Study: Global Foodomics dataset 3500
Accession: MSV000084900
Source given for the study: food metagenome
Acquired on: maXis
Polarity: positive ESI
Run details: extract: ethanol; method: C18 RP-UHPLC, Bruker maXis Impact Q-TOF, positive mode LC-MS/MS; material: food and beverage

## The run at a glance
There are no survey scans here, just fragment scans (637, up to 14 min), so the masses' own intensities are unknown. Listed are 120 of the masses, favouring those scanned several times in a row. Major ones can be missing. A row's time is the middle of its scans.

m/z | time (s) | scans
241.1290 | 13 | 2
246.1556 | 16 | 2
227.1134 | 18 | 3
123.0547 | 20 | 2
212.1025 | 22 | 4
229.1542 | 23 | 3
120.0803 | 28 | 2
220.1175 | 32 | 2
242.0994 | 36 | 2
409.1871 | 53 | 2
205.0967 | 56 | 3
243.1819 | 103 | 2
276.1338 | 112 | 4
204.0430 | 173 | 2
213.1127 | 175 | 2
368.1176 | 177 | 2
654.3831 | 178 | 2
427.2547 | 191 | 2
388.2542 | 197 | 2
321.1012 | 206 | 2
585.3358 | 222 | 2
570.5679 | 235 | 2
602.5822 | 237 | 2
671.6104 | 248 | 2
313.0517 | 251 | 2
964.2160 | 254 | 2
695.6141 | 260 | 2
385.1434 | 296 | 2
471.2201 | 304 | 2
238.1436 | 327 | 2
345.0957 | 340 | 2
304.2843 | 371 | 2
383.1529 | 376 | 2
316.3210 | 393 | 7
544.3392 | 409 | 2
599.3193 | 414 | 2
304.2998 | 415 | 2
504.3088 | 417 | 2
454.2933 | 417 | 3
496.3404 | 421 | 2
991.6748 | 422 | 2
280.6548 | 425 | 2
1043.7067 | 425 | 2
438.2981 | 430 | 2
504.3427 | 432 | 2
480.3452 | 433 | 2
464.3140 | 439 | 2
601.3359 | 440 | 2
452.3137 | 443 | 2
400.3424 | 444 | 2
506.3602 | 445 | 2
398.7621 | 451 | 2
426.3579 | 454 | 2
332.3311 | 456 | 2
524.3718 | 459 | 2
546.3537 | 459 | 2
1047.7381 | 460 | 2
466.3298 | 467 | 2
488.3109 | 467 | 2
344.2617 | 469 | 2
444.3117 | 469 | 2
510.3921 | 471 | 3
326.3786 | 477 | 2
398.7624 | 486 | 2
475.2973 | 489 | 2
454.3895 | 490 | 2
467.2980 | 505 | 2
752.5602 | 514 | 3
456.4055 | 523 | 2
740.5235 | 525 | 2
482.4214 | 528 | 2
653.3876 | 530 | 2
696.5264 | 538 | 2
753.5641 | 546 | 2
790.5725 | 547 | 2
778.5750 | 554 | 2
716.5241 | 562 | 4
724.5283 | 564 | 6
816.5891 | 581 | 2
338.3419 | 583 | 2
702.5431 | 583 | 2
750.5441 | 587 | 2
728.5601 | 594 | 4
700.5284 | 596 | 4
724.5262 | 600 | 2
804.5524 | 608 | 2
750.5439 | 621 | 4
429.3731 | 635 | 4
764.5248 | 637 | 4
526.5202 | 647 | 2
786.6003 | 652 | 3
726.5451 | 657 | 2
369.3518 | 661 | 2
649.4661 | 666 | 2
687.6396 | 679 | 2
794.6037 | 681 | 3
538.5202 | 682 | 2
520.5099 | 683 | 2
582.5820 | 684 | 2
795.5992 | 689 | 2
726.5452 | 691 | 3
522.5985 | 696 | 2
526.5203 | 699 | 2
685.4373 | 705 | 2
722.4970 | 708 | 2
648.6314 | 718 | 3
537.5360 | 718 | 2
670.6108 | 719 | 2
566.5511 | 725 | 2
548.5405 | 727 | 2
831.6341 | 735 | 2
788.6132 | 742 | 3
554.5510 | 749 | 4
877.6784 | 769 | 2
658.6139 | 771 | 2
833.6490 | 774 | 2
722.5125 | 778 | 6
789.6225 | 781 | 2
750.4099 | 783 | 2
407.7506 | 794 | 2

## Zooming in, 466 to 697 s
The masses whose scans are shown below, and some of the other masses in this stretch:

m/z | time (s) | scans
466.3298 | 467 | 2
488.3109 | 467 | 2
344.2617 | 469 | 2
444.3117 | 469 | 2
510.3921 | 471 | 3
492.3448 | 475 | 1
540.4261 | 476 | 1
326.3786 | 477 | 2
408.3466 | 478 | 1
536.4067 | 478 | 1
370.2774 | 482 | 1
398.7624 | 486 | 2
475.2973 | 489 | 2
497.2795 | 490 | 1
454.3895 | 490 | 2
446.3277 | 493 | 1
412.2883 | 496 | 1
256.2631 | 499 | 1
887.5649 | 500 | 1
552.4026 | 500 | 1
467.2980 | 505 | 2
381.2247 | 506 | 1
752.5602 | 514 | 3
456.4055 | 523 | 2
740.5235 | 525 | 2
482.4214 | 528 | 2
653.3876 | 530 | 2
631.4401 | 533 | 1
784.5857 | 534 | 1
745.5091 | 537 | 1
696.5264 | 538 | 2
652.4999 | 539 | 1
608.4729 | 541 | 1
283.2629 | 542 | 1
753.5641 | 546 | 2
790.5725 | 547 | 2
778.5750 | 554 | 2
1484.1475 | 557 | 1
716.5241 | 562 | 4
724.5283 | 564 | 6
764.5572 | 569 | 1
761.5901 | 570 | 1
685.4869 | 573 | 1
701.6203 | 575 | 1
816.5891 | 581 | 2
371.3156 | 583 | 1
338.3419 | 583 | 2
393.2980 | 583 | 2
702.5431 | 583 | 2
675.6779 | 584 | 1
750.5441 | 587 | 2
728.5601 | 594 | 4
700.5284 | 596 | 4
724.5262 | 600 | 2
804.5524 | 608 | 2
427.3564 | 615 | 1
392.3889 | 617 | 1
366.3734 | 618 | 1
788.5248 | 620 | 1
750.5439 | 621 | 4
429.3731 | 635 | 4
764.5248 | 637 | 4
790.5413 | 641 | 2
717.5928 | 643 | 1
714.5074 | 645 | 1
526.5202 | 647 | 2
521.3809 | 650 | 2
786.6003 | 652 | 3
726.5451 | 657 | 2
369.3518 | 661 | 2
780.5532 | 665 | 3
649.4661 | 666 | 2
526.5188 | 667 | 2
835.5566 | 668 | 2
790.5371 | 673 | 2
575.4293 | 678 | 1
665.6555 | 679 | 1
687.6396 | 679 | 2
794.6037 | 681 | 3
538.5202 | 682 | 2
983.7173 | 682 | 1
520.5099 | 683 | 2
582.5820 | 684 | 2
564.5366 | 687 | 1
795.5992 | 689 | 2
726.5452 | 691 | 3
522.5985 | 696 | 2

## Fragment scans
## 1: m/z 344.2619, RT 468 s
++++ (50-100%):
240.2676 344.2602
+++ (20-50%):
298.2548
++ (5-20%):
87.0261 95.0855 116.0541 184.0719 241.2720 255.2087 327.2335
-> Precursor loses NH3 to 327.2335, CH2O2 to 298.2548. Small ions: 95.0855 C7H11+. Tentative formulas, best first: C19H38NO2S+, score 0.27. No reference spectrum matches.

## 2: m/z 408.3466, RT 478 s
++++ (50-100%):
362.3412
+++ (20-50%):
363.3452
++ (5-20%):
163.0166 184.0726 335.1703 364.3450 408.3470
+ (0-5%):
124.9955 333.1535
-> Precursor loses CH2O2 to 362.3412. Tentative composition C25H46NO3+.

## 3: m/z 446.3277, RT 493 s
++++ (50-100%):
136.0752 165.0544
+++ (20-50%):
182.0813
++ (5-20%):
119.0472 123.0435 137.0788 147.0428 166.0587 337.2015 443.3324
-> The ion is C27H44NO4+. Class: Carboxylic acids and derivatives.

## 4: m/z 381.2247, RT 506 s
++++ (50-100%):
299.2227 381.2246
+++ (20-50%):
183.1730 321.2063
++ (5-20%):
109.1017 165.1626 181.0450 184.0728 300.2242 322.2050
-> Small ions: 165.1626 C12H21+, 109.1017 C8H13+. No formula scored well. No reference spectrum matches.

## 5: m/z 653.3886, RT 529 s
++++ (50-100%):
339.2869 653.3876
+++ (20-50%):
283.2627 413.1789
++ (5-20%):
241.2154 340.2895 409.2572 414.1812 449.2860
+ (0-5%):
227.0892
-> Likely formula C33H58O11 ([M+Na]+, ion C33H58NaO11+). This scan alone may not settle the call.

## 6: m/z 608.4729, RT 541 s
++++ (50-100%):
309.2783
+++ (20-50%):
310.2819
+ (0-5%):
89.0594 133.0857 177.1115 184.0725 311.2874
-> Likely formula C32H62O9 ([M+NH4]+, ion C32H66NO9+). Class: Fatty Acyls.
Possible structures for C32H62O9 [M+NH4]+ (probability):
CCCCCCCCC=CCCCCCCCC(=O)OCCOCCOCCOCCOCCOCCOCCO (in silico) (17%)
none of these (83%)

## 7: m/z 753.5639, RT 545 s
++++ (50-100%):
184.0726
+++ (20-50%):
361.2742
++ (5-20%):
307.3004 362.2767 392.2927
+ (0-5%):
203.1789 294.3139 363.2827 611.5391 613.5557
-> The ion is C43H79NO7P+. Class: Glycerophospholipids. What was isolated is the M+1 isotope of that ion.

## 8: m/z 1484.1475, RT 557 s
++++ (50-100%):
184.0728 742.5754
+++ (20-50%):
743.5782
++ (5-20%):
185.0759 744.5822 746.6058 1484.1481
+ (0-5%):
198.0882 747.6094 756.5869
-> Probably PC O-34:3, C42H80NO7P, as [2M+H]+. Another ion of the same compound would help confirm this.

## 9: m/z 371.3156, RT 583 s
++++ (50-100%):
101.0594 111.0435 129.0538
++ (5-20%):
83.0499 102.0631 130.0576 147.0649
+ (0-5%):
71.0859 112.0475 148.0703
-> Fragment formulas: 147.0649 C6H11O4+, 129.0538 C6H9O3+, 111.0435 C6H7O2+, 101.0594 C5H9O2+, 71.0859 C5H11+. Putatively Di(2-ethylhexyl) adipate (C22H42O4, [M+H]+): CCCCC(CC)COC(=O)CCCCC(=O)OCC(CC)CCCC. Belongs to Lipids and lipid-like molecules > Fatty Acyls.

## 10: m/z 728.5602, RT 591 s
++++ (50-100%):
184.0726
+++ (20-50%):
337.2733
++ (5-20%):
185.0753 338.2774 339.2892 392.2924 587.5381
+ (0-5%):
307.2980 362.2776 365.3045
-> Fragments: 587.5381 C39H71O3+, 339.2892 C21H39O3+, 337.2733 C21H37O3+. The ion is C41H79NO7P+. Class: Glycerophospholipids.

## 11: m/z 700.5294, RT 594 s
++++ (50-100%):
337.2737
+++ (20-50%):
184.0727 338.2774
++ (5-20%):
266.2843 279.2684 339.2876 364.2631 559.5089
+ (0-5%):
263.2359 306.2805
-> Fragment formulas: 339.2876 C21H39O3+, 337.2737 C21H37O3+. The ion is C39H75NO7P+. Class: Glycerophospholipids.

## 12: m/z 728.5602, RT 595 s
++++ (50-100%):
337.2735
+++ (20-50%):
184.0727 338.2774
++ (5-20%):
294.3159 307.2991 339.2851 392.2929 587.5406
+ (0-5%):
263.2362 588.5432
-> Fragment formulas: 587.5406 C39H71O3+, 337.2735 C21H37O3+, 307.2991 C21H39O+. The ion is C41H79NO7P+. Class: Glycerophospholipids.

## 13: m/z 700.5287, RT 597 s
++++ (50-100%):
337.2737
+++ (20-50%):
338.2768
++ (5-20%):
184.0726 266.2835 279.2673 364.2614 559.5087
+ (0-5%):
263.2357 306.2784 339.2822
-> The ion is C39H75NO7P+. Class: Glycerophospholipids.

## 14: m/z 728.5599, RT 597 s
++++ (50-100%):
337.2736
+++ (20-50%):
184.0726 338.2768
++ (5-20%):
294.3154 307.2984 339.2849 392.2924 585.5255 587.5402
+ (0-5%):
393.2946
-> Assigned product ions: 337.2736 C21H37O3+, 307.2984 C21H39O+. The ion is C41H79NO7P+. Class: Glycerophospholipids.

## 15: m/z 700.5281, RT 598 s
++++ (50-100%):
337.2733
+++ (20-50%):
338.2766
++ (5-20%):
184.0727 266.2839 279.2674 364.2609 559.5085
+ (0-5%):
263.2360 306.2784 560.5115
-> Fragments: 559.5085 C37H67O3+, 337.2733 C21H37O3+, 279.2674 C19H35O+, 266.2839 C18H36N+, 263.2360 C18H31O+. The ion is C39H75NO7P+. Class: Glycerophospholipids.

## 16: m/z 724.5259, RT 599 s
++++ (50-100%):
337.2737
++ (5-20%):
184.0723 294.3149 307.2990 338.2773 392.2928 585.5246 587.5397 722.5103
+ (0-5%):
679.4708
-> Peaks explained: 587.5397 C39H71O3+, 585.5246 C39H69O3+, 337.2737 C21H37O3+, 307.2990 C21H39O+. [M+H]+ of PE O-36:5, C41H74NO7P.

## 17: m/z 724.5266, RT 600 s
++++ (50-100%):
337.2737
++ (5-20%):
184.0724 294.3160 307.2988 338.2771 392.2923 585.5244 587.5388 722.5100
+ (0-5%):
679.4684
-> Peaks explained: 337.2737 C21H37O3+, 307.2988 C21H39O+. [M+H]+ of PE O-36:5, C41H74NO7P.

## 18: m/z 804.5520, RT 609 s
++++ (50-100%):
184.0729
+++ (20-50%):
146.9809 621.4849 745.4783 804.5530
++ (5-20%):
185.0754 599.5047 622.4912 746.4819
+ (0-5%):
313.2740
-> The ion is C44H80NNaO8P+. Class: Glycerophospholipids.

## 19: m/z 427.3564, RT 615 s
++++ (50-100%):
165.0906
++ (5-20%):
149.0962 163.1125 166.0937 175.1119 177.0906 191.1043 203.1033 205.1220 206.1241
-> Assigned ions: 177.0906 C11H13O2+, 165.0906 C10H13O2+. The ion is C29H47O2+. Class: Prenol lipids.
Possible structures for C29H46O2 [M+H]+ (probability):
CC(C)=CCCC(C)=CCCC(C)CCCC1(C)CCc2c(C)c(O)c(C)c(C)c2O1 (48%)
none of these (52%)

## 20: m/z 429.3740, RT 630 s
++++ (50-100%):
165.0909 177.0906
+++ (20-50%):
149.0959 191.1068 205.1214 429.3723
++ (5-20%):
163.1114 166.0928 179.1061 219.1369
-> The ion is C29H49O2+. Class: Prenol lipids.
Possible structures (probability):
Cc1c(C)c2c(c(C)c1O)C=CC(C)(CCCC(C)CCCC(C)CCCC(C)C)O2 as [M+H]+ (12%)
Tocopherylquinone, CC1=C(C)C(=O)C(CCC(C)(O)CCCC(C)CCCC(C)CCCC(C)C)=C(C)C1=O as [M+H-H2O]+ (9%)
Cc1c(C)c2c(c(C)c1O)CCC(C)(CCCC(C)CCCC(C)CCCC(C)(C)O)O2 as [M+H-H2O]+ (4%)
13-hydroxy-alpha-tocopherol, Cc1c(C)c2c(c(C)c1O)CCC(C)(CCCC(C)CCCC(C)CCCC(C)CO)O2 as [M+H-H2O]+ (3%)
none of these (72%)

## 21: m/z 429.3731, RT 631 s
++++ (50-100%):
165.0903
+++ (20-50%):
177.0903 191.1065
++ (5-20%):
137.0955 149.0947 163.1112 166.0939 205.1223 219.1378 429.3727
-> Peaks explained: 205.1223 C13H17O2+, 191.1065 C12H15O2+, 177.0903 C11H13O2+, 165.0903 C10H13O2+. The ion is C29H49O2+. Class: Prenol lipids.

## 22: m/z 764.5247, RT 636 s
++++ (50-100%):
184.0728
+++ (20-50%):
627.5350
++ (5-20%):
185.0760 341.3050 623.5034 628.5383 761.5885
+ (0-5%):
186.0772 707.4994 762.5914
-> Fragments: 627.5350 C41H71O4+, 341.3050 C21H41O3+. The ion is C43H75NO8P+.

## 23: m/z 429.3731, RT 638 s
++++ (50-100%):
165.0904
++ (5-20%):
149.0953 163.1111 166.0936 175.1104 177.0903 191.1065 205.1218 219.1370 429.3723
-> Fragments: 205.1218 C13H17O2+, 191.1065 C12H15O2+, 177.0903 C11H13O2+, 165.0904 C10H13O2+, 163.1111 C11H15O+, 149.0953 C10H13O+. The ion is C29H49O2+. Class: Prenol lipids.
Possible structures (probability):
Cc1c(C)c2c(c(C)c1O)C=CC(C)(CCCC(C)CCCC(C)CCCC(C)C)O2 as [M+H]+ (12%)
Tocopherylquinone, CC1=C(C)C(=O)C(CCC(C)(O)CCCC(C)CCCC(C)CCCC(C)C)=C(C)C1=O as [M+H-H2O]+ (9%)
Cc1c(C)c2c(c(C)c1O)CCC(C)(CCCC(C)CCCC(C)CCCC(C)(C)O)O2 as [M+H-H2O]+ (4%)
13-hydroxy-alpha-tocopherol, Cc1c(C)c2c(c(C)c1O)CCC(C)(CCCC(C)CCCC(C)CCCC(C)CO)O2 as [M+H-H2O]+ (3%)
none of these (72%)

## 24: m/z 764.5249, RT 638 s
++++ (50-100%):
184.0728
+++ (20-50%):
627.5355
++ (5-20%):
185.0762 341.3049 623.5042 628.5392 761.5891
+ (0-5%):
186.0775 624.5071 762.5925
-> Peaks explained: 627.5355 C41H71O4+, 623.5042 C41H67O4+. The ion is C43H75NO8P+. Class: Glycerophospholipids.

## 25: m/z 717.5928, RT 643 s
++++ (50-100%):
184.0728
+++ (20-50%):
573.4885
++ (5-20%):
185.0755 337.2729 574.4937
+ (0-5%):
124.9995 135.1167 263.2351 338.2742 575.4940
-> SM 35:1;O2, C40H81N2O6P, [M+H]+; sphingomyelin by its class-specific fragments. Sum composition; the individual chains are not resolved.

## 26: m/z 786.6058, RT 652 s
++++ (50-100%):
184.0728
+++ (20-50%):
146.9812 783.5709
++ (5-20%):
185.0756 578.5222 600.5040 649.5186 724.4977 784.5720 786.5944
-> The ion is C44H85NO8P+.

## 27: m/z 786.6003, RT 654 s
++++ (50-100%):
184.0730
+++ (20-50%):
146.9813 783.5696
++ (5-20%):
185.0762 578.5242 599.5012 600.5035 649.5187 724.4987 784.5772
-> Assigned product ions: 649.5187 C43H69O4+, 578.5242 C33H73NO4P+. The ion is C44H85NO8P+. Class: Glycerophospholipids.

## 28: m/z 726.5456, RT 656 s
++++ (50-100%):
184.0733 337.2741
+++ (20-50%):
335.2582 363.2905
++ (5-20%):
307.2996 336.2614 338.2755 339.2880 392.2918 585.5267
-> Fragments: 337.2741 C21H37O3+, 335.2582 C21H35O3+. The ion is C41H77NO7P+. Class: Glycerophospholipids.

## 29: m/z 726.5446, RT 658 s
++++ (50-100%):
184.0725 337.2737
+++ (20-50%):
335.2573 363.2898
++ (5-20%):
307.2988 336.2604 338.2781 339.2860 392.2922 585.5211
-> Assigned ions: 363.2898 C23H39O3+, 337.2737 C21H37O3+, 335.2573 C21H35O3+, 307.2988 C21H39O+. The ion is C41H77NO7P+. Class: Glycerophospholipids.

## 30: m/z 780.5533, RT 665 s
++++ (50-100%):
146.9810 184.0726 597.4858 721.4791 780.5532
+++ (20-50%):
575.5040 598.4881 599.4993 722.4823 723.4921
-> Assigned ions: 721.4791 C39H71NaO8P+, 146.9810 C2H5NaO4P+. The ion is C42H80NNaO8P+. Class: Glycerophospholipids.

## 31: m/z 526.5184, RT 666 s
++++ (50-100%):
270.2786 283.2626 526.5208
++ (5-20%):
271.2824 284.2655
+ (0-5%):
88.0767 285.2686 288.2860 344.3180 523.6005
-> Tentative composition C33H68NO3+. This spectrum alone may not be enough to confirm it.

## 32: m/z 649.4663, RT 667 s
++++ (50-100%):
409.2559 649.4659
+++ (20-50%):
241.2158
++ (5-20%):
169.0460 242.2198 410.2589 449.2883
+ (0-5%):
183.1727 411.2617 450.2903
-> Fragment formulas: 449.2883 C24H42NaO6+, 241.2158 C15H29O2+, 169.0460 C6H10NaO4+. Tentative composition C36H66NaO8+.
Possible structures for C36H66O8 [M+Na]+ (probability):
CCCCCCCCCCCC(=O)OC(C)COC(=O)CCCCC(=O)OCC(C)OC(=O)CCCCCCCCCCC (in silico) (7%)
CCCCCCCCCCCC(=O)OCC(C)OC(=O)CCCCC(=O)OC(C)COC(=O)CCCCCCCCCCC (in silico) (3%)
CCCCCCCCCCCC(=O)OCCCOC(=O)CCCCC(=O)OCCCOC(=O)CCCCCCCCCCC (in silico) (3%)
none of these (87%)

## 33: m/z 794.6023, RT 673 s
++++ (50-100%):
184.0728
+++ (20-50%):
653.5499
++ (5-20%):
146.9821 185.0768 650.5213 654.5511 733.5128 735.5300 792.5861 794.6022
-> Probably PC O-38:5, C46H84NO7P, as [M+H]+. This scan alone may not settle the call.

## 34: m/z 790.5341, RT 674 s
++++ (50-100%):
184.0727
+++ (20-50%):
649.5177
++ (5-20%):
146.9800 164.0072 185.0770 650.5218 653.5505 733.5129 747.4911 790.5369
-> Assigned product ions: 747.4911 C43H72O8P+, 733.5129 C43H74O7P+, 653.5505 C43H73O4+. Tentative composition C45H77NO8P+. Class: Glycerophospholipids.

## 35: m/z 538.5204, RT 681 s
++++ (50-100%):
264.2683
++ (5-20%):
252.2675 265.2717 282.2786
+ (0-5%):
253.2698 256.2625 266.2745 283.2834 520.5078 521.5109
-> The fragments point to ceramide: Cer 18:1;O2/16:0, C34H67NO3, [M+H]+. Double-bond positions are not determined.

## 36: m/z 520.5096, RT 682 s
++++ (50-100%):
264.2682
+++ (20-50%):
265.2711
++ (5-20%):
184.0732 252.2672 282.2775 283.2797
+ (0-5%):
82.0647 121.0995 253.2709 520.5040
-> Elutes with scan 35, and the two masses fit one molecule, C34H67NO3, as [M+H]+ there and [M+H-H2O]+ here. Assigned ions: 282.2775 C18H36NO+, 264.2682 C18H34N+, 252.2672 C17H34N+. Cer 18:1;O2/16:0, C34H67NO3, [M+H-H2O]+; ceramide by its class-specific fragments.

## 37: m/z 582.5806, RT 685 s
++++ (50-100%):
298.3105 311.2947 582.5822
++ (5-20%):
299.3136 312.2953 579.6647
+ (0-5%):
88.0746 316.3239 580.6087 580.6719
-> Fragments: 311.2947 C20H39O2+, 298.3105 C19H40NO+, 88.0746 C4H10NO+. The ion is C37H76NO3+.

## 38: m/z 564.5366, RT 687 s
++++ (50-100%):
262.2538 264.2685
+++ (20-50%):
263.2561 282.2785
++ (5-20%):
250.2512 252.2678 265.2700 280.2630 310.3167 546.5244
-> Fragment formulas: 546.5244 C36H68NO2+, 282.2785 C18H36NO+, 280.2630 C18H34NO+, 264.2685 C18H34N+, 252.2678 C17H34N+, 250.2512 C17H32N+. Level 3: Cer 36:2;O2 | C36H69NO3 | [M+H]+. Only the total of carbons and double bonds is known.

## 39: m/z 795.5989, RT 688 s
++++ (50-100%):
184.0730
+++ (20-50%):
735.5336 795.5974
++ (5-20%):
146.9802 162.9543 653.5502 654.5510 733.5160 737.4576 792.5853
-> Assigned ions: 735.5336 C43H76O7P+, 162.9543 C2N2O5P+. Probably SM 40:5;O3, C45H83N2O7P, as [M+H]+.

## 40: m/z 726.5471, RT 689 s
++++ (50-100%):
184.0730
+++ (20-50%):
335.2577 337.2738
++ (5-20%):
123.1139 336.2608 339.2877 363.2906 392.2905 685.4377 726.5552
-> Assigned ions: 392.2905 C20H43NO4P+, 337.2738 C21H37O3+, 335.2577 C21H35O3+. The ion is C41H77NO7P+. Class: Glycerophospholipids.

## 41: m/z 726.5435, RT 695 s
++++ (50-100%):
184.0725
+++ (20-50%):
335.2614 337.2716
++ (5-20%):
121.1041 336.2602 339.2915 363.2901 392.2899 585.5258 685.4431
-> Assigned product ions: 585.5258 C39H69O3+, 392.2899 C20H43NO4P+, 363.2901 C23H39O3+, 337.2716 C21H37O3+. The ion is C41H77NO7P+.

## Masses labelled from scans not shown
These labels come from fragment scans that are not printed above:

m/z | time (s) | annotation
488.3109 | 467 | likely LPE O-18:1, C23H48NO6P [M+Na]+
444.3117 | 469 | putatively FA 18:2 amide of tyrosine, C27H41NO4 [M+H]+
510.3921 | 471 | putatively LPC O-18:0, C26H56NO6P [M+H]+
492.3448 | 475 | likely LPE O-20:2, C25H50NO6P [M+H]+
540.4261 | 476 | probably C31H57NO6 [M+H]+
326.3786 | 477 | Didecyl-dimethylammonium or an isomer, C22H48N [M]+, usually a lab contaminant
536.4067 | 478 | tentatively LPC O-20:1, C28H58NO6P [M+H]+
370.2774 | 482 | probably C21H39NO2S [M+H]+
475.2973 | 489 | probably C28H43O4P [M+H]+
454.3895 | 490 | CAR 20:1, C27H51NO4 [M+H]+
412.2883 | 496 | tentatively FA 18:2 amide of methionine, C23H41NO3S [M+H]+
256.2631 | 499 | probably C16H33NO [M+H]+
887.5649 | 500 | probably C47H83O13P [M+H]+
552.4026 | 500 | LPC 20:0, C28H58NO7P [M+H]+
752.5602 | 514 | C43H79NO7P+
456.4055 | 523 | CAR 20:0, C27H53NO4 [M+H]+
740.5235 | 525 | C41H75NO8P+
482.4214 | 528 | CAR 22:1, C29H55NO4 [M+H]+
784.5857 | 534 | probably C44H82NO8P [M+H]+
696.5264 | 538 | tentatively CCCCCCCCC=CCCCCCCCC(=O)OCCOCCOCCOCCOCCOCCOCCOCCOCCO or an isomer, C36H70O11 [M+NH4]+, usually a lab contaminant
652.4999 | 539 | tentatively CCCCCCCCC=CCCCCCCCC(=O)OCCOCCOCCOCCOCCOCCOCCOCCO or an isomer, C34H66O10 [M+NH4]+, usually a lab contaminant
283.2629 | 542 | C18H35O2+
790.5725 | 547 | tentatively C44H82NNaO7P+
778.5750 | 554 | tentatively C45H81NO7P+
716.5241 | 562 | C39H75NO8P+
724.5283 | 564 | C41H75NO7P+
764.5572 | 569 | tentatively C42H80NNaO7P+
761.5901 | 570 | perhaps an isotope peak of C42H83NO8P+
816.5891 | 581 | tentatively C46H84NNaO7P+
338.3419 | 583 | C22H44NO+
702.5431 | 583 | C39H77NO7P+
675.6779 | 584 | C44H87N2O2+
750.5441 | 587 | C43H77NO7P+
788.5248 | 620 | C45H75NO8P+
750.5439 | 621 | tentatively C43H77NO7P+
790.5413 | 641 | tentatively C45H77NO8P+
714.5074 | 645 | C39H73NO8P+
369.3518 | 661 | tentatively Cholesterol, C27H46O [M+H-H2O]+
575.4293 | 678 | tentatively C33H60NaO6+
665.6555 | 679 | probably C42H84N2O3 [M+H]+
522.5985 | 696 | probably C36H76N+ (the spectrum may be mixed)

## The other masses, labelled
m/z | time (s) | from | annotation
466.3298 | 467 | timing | probably [M+H]+ of the molecule that gives 488.3109 (likely LPE O-18:1)
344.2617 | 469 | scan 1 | unassigned
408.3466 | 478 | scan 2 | tentatively C25H46NO3+
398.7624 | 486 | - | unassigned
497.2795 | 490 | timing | probably [M+Na]+ of the molecule that gives 475.2973 (C28H43O4P)
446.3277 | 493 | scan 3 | C27H44NO4+
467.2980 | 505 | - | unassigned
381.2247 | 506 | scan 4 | unassigned
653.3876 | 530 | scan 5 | probably C33H58O11 [M+Na]+
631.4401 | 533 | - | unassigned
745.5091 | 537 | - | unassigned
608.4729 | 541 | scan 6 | probably C32H62O9 [M+NH4]+
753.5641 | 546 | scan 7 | perhaps an isotope peak of C43H79NO7P+
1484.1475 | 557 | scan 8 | likely PC O-34:3, C42H80NO7P [2M+H]+
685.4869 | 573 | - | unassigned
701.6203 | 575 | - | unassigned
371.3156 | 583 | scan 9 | putatively Di(2-ethylhexyl) adipate, C22H42O4 [M+H]+, usually a lab contaminant
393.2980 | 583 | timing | probably [M+Na]+ of the molecule that gives 371.3156 (putatively Di(2-ethylhexyl) adipate), usually a lab contaminant
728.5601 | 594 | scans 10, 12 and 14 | C41H79NO7P+
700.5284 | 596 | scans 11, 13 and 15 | C39H75NO7P+
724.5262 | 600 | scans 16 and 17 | PE O-36:5, C41H74NO7P [M+H]+
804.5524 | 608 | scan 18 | C44H80NNaO8P+
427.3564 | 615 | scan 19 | C29H47O2+
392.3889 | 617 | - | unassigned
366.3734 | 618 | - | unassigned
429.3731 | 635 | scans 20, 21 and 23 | C29H49O2+
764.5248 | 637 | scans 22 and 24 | C43H75NO8P+
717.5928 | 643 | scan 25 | SM 35:1;O2, C40H81N2O6P [M+H]+
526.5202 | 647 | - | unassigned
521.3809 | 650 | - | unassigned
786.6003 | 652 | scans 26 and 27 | C44H85NO8P+
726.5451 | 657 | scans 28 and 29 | C41H77NO7P+
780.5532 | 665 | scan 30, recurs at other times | C42H80NNaO8P+ (perhaps background, or a peak's tail)
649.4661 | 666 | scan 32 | tentatively C36H66NaO8+
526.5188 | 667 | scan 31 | tentatively C33H68NO3+
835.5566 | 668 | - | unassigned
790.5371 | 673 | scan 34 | tentatively C45H77NO8P+
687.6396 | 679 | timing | probably [M+Na]+ of the molecule that gives 665.6555 (C42H84N2O3)
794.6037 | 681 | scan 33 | likely PC O-38:5, C46H84NO7P [M+H]+
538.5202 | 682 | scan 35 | Cer 18:1;O2/16:0, C34H67NO3 [M+H]+
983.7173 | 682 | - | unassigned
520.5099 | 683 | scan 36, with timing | probably [M+H-H2O]+ of the molecule that gives 538.5202 (Cer 18:1;O2/16:0)
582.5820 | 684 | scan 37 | C37H76NO3+
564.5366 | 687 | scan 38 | Cer 36:2;O2, C36H69NO3 [M+H]+
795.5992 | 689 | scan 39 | likely SM 40:5;O3, C45H83N2O7P [M+H]+
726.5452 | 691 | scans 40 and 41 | C41H77NO7P+

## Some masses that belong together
- At 467 s, 2 masses probably come from one molecule, likely LPE O-18:1 (C23H48NO6P): 488.3109 [M+Na]+ and 466.3298 [M+H]+.
- At 489 s, 2 masses probably come from one molecule, C28H43O4P: 475.2973 [M+H]+ and 497.2795 [M+Na]+.
- At 583 s, 2 masses probably come from one molecule, putatively Di(2-ethylhexyl) adipate (C22H42O4), usually a lab contaminant: 371.3156 [M+H]+ and 393.2980 [M+Na]+.
- At 679 s, 2 masses probably come from one molecule, C42H84N2O3: 665.6555 [M+H]+ and 687.6396 [M+Na]+.
- At 682 s, 2 masses probably come from one molecule, Cer 18:1;O2/16:0 (C34H67NO3): 538.5202 [M+H]+ and 520.5099 [M+H-H2O]+.